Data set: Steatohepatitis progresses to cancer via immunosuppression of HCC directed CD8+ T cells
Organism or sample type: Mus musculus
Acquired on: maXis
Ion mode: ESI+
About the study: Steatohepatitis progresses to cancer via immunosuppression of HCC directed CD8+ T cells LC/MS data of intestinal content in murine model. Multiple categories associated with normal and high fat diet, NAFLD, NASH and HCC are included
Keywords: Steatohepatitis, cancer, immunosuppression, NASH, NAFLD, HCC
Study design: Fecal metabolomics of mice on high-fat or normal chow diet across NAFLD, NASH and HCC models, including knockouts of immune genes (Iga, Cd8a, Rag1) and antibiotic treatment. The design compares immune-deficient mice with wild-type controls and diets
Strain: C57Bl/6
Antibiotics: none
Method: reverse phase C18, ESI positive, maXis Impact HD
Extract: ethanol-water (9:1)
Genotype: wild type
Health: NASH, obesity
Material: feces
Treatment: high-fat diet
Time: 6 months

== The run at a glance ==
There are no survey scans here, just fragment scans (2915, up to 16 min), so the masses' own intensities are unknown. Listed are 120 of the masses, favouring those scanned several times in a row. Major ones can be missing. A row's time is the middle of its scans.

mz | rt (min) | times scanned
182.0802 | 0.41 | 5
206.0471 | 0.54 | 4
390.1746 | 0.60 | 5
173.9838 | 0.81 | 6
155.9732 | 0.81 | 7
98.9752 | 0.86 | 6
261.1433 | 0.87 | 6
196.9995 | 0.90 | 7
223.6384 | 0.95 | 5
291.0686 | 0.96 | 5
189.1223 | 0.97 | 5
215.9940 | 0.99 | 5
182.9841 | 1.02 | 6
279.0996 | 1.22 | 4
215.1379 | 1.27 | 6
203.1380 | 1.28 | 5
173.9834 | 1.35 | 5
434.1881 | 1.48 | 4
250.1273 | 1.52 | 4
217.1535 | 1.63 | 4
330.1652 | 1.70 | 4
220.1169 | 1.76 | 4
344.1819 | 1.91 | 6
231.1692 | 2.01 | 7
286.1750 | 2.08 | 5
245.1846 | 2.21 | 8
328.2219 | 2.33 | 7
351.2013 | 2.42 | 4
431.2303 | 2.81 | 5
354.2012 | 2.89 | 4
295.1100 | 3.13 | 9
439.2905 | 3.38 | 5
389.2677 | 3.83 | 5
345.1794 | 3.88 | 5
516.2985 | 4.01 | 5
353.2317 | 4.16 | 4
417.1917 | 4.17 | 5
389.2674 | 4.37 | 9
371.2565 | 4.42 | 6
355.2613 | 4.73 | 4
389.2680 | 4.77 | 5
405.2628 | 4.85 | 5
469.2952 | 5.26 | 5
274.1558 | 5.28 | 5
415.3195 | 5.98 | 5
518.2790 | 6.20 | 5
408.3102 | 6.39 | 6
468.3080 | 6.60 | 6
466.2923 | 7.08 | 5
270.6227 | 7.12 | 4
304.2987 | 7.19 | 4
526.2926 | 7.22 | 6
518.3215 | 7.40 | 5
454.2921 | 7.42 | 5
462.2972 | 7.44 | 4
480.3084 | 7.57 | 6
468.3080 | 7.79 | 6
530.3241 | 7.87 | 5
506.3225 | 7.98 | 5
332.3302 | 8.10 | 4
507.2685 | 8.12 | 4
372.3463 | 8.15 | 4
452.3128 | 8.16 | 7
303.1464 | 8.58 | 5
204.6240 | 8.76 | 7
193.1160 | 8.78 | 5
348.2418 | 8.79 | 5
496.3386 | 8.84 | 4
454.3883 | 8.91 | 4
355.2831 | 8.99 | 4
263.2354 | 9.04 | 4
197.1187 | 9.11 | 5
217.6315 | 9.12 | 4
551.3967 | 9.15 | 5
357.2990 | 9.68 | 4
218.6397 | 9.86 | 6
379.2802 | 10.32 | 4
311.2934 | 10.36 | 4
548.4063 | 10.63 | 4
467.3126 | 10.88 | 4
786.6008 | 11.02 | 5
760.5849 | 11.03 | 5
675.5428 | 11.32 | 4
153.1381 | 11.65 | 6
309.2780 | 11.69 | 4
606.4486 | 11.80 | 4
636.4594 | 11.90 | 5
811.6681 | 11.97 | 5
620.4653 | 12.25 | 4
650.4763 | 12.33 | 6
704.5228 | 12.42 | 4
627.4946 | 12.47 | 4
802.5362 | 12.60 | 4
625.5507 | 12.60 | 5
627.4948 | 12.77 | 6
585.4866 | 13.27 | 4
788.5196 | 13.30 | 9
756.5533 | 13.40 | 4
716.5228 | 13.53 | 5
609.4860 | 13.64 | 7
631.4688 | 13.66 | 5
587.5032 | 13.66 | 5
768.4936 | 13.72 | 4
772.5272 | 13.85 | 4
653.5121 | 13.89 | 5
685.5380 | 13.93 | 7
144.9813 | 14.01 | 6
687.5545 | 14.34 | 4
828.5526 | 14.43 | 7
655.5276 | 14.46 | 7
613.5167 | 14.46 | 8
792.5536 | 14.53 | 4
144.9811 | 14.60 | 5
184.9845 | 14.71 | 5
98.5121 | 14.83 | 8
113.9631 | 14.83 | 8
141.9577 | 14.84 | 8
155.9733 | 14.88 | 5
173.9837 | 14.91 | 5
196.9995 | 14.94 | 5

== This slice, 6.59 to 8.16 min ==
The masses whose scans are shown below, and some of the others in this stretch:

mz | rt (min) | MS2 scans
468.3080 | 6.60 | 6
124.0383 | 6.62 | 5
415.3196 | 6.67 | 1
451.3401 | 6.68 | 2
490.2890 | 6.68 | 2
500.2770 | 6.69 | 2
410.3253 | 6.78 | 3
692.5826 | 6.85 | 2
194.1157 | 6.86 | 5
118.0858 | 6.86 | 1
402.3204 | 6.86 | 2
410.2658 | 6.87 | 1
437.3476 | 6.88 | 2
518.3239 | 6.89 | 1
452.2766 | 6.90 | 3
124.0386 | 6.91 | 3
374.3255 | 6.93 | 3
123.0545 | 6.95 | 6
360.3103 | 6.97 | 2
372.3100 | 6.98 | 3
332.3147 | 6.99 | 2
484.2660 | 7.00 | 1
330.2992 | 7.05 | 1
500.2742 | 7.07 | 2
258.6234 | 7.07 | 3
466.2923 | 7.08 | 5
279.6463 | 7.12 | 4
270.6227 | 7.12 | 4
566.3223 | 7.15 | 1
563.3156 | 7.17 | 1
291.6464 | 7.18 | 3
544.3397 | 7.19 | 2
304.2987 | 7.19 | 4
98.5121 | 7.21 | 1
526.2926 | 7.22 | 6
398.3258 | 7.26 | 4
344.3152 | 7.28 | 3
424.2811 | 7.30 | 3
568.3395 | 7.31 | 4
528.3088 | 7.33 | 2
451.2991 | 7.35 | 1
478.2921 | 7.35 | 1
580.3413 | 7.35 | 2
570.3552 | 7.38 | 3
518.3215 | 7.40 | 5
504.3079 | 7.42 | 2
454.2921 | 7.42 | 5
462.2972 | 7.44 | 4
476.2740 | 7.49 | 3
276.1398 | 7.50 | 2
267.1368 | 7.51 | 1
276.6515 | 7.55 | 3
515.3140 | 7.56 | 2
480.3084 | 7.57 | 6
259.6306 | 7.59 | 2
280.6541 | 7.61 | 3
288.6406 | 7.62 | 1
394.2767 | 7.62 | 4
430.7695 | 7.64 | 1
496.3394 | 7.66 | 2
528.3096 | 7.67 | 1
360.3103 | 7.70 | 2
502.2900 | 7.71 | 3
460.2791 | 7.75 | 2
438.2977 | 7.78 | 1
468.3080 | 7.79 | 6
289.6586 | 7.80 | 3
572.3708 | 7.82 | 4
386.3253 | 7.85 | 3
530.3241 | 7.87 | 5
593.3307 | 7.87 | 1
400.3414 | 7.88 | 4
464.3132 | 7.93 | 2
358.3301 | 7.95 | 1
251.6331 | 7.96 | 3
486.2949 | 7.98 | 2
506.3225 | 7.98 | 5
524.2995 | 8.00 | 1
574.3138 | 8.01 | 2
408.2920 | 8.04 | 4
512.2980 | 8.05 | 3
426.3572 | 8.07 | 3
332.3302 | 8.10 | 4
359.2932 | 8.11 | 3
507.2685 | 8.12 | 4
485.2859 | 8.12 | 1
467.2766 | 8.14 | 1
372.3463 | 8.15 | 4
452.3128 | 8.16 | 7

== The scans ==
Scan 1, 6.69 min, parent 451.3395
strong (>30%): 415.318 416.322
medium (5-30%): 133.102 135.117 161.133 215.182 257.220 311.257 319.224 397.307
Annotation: The ion is C27H47O5+. Confidence 0.91. Likely class: Steroids and steroid derivatives.
Peaks:
- 415.318 C27H43O3+
- 397.307 C27H41O2+
- 319.224 C20H31O3+
- 311.257 C19H35O3+
- 161.133 C12H17+
- 135.117 C10H15+
- 133.102 C10H13+

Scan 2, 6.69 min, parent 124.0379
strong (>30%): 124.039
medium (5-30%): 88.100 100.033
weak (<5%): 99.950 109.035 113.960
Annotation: Ion formula probably C6H6NO2+. A better scan would help confirm this.

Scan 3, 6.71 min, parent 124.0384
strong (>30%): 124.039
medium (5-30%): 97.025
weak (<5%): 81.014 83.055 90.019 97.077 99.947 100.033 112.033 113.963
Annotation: Ion formula probably C6H6NO2+. A better scan would help confirm this.

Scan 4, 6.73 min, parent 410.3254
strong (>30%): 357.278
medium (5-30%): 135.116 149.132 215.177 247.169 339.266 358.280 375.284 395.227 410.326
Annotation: Likely ChenoDeoxyCholic acid, CC(CCC(=O)O)C1CCC2C3C(O)CC4CC(O)CCC4(C)C3CCC12C or a close isomer (C24H40O4, [M+NH4]+). Confidence 0.79. Likely class: Steroids and steroid derivatives. A better scan would help confirm this.
Peaks:
- 410.326 precursor
- 357.278 C24H37O2+
- 339.266 C24H35O+
- 149.132 C11H17+
- 135.116 C10H15+

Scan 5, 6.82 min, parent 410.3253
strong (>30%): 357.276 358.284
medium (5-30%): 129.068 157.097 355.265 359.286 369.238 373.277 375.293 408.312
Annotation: The ion is C24H44NO4+. Confidence 0.99. Likely class: Steroids and steroid derivatives.
Structure candidates for C24H40O4 [M+NH4]+, most likely first:
- Hyodeoxycholic acid, CC(CCC(=O)O)C1CCC2C3CC(O)C4CC(O)CCC4(C)C3CCC12C (18%)
- Deoxycholic acid, CC(CCC(=O)O)C1CCC2C3CCC4CC(O)CCC4(C)C3CC(O)C12C (12%)
- other (70%)
Peaks:
- 357.276 C24H37O2+
- 129.068 C10H9+

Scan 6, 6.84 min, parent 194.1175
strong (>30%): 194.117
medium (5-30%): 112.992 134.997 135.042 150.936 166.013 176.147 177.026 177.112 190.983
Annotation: Ion formula probably C11H16NO2+. A better scan would help confirm this.

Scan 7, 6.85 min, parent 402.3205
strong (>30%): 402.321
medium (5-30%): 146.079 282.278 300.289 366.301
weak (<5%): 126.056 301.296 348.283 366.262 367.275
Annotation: Ion formula probably C22H44NO5+. A better scan would help confirm this. Confidence 0.80.
Structure candidates for C22H43NO5 [M+H]+, most likely first:
- CCCCCCCCCCCCCCC(OC(C)=O)C(O)C(CO)NC(C)=O (10%)
- CCCCCCCCCCCCCCC(O)C(OC(C)=O)C(CO)NC(C)=O (7%)
- [(2R,3S,4R)-2-acetamido-3,4-dihydroxyoctadecyl] acetate, CCCCCCCCCCCCCCC(O)C(O)C(COC(C)=O)NC(C)=O (6%)
- CCCCCCCCCCCCCCC(OC(C)=O)C(OC(C)=O)C(N)CO (4%)
- other (73%)
Peaks:
- 402.321 precursor
- 366.301 C22H40NO3+
- 300.289 C18H38NO2+
- 282.278 C18H36NO+
- 126.056 C6H8NO2+

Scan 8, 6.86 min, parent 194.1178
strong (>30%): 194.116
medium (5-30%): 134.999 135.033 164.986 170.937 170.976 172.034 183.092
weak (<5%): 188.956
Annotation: Ion formula probably C11H16NO2+. A better scan would help confirm this.

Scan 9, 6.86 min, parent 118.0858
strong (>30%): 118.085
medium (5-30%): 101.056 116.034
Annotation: Ion formula probably C5H12NO2+. A better scan would help confirm this.

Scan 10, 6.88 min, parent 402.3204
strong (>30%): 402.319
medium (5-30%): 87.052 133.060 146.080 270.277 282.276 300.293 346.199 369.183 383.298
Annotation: Ion formula probably C22H44NO5+. A better scan would help confirm this.

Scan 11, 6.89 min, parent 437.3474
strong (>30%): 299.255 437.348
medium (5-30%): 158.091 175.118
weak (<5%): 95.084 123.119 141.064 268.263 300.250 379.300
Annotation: Likely formula C24H44N4O3 ([M+H]+, ion C24H45N4O3+). A better scan would help confirm this. Confidence 0.73.
Peaks:
- 437.348 precursor
- 300.250 C17H34NO3+
- 299.255 C18H35O3+
- 268.263 C17H34NO+
- 175.118 C6H15N4O2+
- 158.091 C6H12N3O2+
- 95.084 C7H11+

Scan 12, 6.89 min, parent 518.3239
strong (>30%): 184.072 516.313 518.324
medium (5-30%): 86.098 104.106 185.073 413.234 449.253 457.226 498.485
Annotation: A weak lead: LPC 18:3, C26H48NO7P, [M+H]+. Confidence 0.54.
Peaks:
- 518.324 precursor
- 184.072 C5H15NO4P+
- 104.106 C5H14NO+
- 86.098 C5H12N+

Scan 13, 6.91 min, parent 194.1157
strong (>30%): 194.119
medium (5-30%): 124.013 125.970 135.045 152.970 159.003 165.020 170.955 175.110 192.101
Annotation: Ion formula probably C11H16NO2+. A better scan would help confirm this.

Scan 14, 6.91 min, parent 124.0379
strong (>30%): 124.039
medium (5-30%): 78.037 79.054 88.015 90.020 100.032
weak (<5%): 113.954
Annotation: Ion formula probably C6H6NO2+. A better scan would help confirm this.

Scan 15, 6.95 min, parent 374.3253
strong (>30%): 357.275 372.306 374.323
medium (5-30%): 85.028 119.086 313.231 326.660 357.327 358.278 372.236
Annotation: Ion formula probably C21H44NO4+. A better scan would help confirm this. Much of the strong signal is not assigned to this ion.

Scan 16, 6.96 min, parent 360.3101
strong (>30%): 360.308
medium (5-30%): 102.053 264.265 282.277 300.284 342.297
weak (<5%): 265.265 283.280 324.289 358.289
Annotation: Ion formula probably C20H42NO4+.

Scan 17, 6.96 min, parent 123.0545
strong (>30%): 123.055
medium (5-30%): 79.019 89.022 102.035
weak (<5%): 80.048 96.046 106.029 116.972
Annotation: The ion is C6H7N2O+.

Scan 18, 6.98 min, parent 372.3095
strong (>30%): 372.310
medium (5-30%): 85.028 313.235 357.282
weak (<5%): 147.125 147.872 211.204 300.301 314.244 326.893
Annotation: Ion formula probably C21H42NO4+. Confidence 0.83. Likely class: Fatty Acyls.
Peaks:
- 372.310 precursor
- 313.235 C18H33O4+
- 211.204 C14H27O+
- 85.028 C4H5O2+

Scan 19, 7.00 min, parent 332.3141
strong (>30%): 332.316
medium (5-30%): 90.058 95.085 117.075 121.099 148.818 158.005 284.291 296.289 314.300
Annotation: Ion formula probably C19H42NO3+. A better scan would help confirm this.

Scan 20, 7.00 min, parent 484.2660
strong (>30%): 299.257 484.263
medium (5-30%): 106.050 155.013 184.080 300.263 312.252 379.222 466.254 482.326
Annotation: A weak lead: LPS 15:0, C21H42NO9P, [M+H]+. Confidence 0.65.
Peaks:
- 484.263 precursor
- 466.254 C21H41NO8P+
- 379.222 C18H36O6P+
- 312.252 C18H34NO3+
- 299.257 C18H35O3+
- 184.080 C5H14NO6+
- 106.050 C3H8NO3+

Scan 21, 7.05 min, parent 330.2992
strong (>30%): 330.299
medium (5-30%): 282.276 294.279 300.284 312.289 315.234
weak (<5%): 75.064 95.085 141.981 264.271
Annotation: Ion formula probably C19H40NO3+.

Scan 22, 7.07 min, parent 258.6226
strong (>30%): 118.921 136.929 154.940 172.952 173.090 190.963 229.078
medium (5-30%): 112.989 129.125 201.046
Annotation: Reads as inorganic or metal-containing ion. A better scan would help confirm this. Confidence 0.78.

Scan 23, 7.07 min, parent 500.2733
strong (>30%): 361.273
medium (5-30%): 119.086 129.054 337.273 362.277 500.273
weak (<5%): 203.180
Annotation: A weak lead: LPE 18:2, C23H44NO7P, [M+Na]+. A better scan would help confirm this. Confidence 0.62.
Peaks:
- 500.273 precursor
- 203.180 C15H23+
- 129.054 C6H9O3+
- 119.086 C9H11+

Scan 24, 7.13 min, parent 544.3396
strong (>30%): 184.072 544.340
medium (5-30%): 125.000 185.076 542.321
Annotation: A weak lead: LPC 20:4, C28H50NO7P, [M+H]+. Confidence 0.52.
Peaks:
- 544.340 precursor
- 184.072 C5H15NO4P+
- 125.000 C2H6O4P+

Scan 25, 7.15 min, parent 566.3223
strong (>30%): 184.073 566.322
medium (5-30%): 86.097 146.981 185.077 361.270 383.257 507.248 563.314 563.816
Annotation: Appears at about the same time as scan 24, and together they fit one molecule, C28H50NO7P, as [M+H]+ there and [M+Na]+ here. The ion is then C28H50NNaO7P+.
Peaks:
- 507.248 C25H41NaO7P+
- 146.981 C2H5NaO4P+
- 86.097 C5H12N+

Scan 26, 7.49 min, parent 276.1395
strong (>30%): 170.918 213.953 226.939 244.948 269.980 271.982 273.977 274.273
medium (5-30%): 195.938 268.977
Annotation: Not annotated.

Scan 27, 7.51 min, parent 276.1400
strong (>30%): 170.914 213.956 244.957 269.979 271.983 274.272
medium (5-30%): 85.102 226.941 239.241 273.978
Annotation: Small ions: 85.102 C6H13+.

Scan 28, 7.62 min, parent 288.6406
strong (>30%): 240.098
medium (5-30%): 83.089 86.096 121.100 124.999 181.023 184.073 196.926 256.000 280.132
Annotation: Small ions: 86.096 C5H12N+.

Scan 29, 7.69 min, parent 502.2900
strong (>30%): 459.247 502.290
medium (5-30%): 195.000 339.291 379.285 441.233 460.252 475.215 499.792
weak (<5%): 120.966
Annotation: Tentative: LPE 18:1 (C23H46NO7P, [M+Na]+). (lysophosphatidylethanolamine).
Peaks:
- 502.290 precursor
- 459.247 C21H41NaO7P+
- 441.233 C21H39NaO6P+
- 339.291 C21H39O3+

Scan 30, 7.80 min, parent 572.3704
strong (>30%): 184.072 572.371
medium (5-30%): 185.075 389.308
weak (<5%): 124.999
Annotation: Likely formula C30H54NO7P ([M+H]+, ion C30H55NO7P+). Confidence 0.98. Likely class: Glycerophospholipids.
Peaks:
- 572.371 precursor
- 184.072 C5H15NO4P+
- 124.999 C2H6O4P+

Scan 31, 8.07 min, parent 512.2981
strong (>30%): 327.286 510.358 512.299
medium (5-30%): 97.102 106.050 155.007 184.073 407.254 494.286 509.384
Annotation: A weak lead: LPS 17:0, C23H46NO9P, [M+H]+. Confidence 0.63.
Peaks:
- 512.299 precursor
- 494.286 C23H45NO8P+
- 407.254 C20H40O6P+
- 327.286 C20H39O3+
- 106.050 C3H8NO3+
- 97.102 C7H13+

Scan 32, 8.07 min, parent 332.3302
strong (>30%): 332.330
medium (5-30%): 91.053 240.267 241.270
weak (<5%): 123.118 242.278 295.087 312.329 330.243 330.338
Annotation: [M]+ of C23H42N; a weak lead is dodecyl-[(4-ethylphenyl)methyl]-dimethylazanium, CCCCCCCCCCCC[N+](C)(C)Cc1ccc(CC)cc1 or something close to it. A better scan would help confirm this. Confidence 0.54.
Peaks:
- 332.330 precursor
- 240.267 C16H34N+
- 123.118 C9H15+
- 91.053 C7H7+

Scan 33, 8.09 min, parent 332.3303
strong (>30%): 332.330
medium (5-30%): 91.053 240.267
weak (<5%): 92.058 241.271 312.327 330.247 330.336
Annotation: [M]+ of C23H42N; a weak lead is dodecyl-[(4-ethylphenyl)methyl]-dimethylazanium, CCCCCCCCCCCC[N+](C)(C)Cc1ccc(CC)cc1 or something close to it. A better scan would help confirm this. Confidence 0.54.
Peaks:
- 332.330 precursor
- 240.267 C16H34N+
- 91.053 C7H7+

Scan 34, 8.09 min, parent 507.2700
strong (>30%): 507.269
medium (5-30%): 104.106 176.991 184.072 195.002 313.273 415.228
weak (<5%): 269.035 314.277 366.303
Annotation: Small ions: 104.106 C5H14NO+. Commonly read as 104.106 (choline), though other structures fit.

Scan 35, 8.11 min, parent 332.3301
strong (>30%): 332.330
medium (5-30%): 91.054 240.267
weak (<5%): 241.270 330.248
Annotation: Likely formula C23H42N ([M]+, ion C23H42N+). A better scan would help confirm this. Confidence 0.77.
Structure candidates for C23H42N [M]+, most likely first:
- dodecyl-[(4-ethylphenyl)methyl]-dimethylazanium, CCCCCCCCCCCC[N+](C)(C)Cc1ccc(CC)cc1 (47%)
- other (53%)
Peaks:
- 332.330 precursor
- 240.267 C16H34N+
- 91.054 C7H7+

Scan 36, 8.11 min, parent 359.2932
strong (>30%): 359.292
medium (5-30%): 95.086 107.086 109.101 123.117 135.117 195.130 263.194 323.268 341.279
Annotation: The ion is C24H39O2+.

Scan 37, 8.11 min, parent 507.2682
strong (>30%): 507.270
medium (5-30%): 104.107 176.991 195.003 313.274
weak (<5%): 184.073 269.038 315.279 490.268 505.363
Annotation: A weak lead: LPG 16:0, C22H45O9P, [M+Na]+. Confidence 0.58.
Peaks:
- 507.270 precursor
- 313.274 C19H37O3+
- 176.991 C3H7NaO5P+

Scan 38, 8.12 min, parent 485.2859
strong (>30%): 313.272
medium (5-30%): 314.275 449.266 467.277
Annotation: Appears at about the same time as scan 37, and together they fit one molecule, C22H45O9P, as [M+Na]+ there and [M+H]+ here. C22H45O9P, seen as [M+H]+: LPG 16:0. Belongs to lysophosphatidylglycerol.
Peaks:
- 449.266 C22H42O7P+
- 313.272 C19H37O3+

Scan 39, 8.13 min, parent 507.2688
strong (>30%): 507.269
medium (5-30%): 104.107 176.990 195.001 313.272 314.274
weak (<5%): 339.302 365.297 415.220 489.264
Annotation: Appears at about the same time as scan 38, and together they fit one molecule, C22H45O9P, as [M+H]+ there and [M+Na]+ here. A weak lead: LPG 16:0, C22H45O9P, [M+Na]+. Confidence 0.60.
Peaks:
- 507.269 precursor
- 313.272 C19H37O3+
- 195.001 C3H9NaO6P+
- 176.990 C3H7NaO5P+

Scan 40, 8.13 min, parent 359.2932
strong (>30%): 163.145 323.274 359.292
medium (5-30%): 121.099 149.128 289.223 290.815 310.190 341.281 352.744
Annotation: Ion formula probably C24H39O2+.

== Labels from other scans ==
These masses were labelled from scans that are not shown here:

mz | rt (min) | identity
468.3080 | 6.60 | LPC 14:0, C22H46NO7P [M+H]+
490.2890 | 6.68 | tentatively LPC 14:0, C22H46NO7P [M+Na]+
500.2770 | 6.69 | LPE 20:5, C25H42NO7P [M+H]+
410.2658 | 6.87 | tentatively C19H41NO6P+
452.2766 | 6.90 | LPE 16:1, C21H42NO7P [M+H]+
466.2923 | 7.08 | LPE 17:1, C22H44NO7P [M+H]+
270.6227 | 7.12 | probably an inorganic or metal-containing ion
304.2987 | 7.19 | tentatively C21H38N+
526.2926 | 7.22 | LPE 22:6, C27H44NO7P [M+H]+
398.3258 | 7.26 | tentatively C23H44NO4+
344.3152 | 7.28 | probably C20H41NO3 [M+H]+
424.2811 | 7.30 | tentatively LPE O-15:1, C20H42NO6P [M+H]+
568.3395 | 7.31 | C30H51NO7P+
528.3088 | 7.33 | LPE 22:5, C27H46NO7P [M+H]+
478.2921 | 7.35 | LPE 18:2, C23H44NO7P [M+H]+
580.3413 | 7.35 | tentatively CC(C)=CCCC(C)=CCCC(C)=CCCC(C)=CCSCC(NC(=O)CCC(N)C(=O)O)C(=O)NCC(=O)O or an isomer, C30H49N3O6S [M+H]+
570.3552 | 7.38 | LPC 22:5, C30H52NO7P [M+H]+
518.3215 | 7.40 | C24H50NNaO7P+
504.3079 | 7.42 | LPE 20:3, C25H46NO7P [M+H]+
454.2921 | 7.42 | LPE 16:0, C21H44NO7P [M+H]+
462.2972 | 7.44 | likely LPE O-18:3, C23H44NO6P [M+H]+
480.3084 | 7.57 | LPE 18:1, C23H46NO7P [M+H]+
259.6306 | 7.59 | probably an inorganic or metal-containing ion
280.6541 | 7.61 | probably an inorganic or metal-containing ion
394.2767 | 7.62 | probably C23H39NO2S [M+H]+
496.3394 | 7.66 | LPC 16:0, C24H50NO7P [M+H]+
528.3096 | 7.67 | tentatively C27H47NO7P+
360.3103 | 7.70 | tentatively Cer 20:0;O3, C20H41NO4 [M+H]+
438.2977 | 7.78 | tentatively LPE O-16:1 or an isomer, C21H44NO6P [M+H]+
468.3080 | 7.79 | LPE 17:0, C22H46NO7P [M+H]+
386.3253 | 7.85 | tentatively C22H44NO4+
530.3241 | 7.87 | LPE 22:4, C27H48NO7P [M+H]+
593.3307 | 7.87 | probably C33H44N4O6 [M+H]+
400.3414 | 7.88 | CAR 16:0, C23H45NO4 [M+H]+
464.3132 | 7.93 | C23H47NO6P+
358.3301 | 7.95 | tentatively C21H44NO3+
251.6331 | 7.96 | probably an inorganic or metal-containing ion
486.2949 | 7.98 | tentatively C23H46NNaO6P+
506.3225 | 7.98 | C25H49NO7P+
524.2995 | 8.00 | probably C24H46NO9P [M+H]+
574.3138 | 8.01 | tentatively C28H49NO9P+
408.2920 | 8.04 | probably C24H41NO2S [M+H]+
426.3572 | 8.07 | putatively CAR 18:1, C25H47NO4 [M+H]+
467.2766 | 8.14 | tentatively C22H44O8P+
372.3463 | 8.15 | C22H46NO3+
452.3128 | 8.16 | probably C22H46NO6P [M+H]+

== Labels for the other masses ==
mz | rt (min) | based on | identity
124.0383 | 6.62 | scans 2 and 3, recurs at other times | tentatively C6H6NO2+ (perhaps background, or a peak's tail)
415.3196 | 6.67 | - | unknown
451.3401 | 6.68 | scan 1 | C27H47O5+
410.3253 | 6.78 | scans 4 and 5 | likely ChenoDeoxyCholic acid or an isomer, C24H40O4 [M+NH4]+
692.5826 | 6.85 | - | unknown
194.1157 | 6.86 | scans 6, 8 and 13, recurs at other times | tentatively C11H16NO2+ (perhaps background, or a peak's tail)
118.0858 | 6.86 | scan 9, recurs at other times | tentatively C5H12NO2+ (perhaps background, or a peak's tail)
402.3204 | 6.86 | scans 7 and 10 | tentatively C22H44NO5+
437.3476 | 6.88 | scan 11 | probably C24H44N4O3 [M+H]+
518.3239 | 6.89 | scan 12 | tentatively LPC 18:3, C26H48NO7P [M+H]+
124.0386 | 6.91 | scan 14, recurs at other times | tentatively C6H6NO2+ (perhaps background, or a peak's tail)
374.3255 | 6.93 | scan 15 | tentatively C21H44NO4+ (the spectrum may be mixed)
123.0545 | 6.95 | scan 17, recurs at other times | probably C6H7N2O+ (perhaps background, or a peak's tail)
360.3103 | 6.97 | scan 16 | tentatively C20H42NO4+
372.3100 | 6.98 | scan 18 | tentatively C21H42NO4+
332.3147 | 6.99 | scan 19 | tentatively C19H42NO3+
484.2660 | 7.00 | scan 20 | tentatively LPS 15:0, C21H42NO9P [M+H]+
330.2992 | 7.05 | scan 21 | tentatively C19H40NO3+
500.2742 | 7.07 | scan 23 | tentatively LPE 18:2, C23H44NO7P [M+Na]+
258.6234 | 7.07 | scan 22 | probably an inorganic or metal-containing ion
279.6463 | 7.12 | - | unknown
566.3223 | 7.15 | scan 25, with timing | probably [M+Na]+ of the molecule that gives 544.3397 (tentatively LPC 20:4)
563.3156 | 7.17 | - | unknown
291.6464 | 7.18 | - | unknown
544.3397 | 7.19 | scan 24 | tentatively LPC 20:4, C28H50NO7P [M+H]+
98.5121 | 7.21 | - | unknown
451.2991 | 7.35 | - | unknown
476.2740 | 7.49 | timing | probably [M+Na]+ of the molecule that gives 454.2921 (LPE 16:0)
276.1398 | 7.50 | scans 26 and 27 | unknown
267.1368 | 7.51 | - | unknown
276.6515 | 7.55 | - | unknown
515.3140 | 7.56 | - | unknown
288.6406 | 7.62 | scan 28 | unknown
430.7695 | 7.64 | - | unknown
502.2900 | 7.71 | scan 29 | tentatively LPE 18:1 or an isomer, C23H46NO7P [M+Na]+
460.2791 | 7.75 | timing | probably [M+Na]+ of the molecule that gives 438.2977 (tentatively LPE O-16:1 or an isomer)
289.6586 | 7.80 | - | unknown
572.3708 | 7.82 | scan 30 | probably C30H54NO7P [M+H]+
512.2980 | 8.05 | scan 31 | tentatively LPS 17:0, C23H46NO9P [M+H]+
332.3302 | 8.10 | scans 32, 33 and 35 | tentatively dodecyl-[(4-ethylphenyl)methyl]-dimethylazanium or an isomer, C23H42N [M]+, usually a lab contaminant
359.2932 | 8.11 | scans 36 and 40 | probably C24H39O2+
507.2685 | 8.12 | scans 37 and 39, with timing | probably [M+Na]+ of the molecule that gives 485.2859 (putatively LPG 16:0)
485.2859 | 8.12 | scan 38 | putatively LPG 16:0, C22H45O9P [M+H]+

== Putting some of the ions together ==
- At 7.19 min, 2 masses probably come from one molecule, tentatively LPC 20:4 (C28H50NO7P): 544.3397 [M+H]+ and 566.3223 [M+Na]+.
- At 7.42 min, 2 masses probably come from one molecule, LPE 16:0 (C21H44NO7P): 454.2921 [M+H]+ and 476.2740 [M+Na]+.
- At 7.78 min, 2 masses probably come from one molecule, tentatively LPE O-16:1 or an isomer (C21H44NO6P): 438.2977 [M+H]+ and 460.2791 [M+Na]+.
- At 8.12 min, 2 masses probably come from one molecule, putatively LPG 16:0 (C22H45O9P): 485.2859 [M+H]+ and 507.2685 [M+Na]+.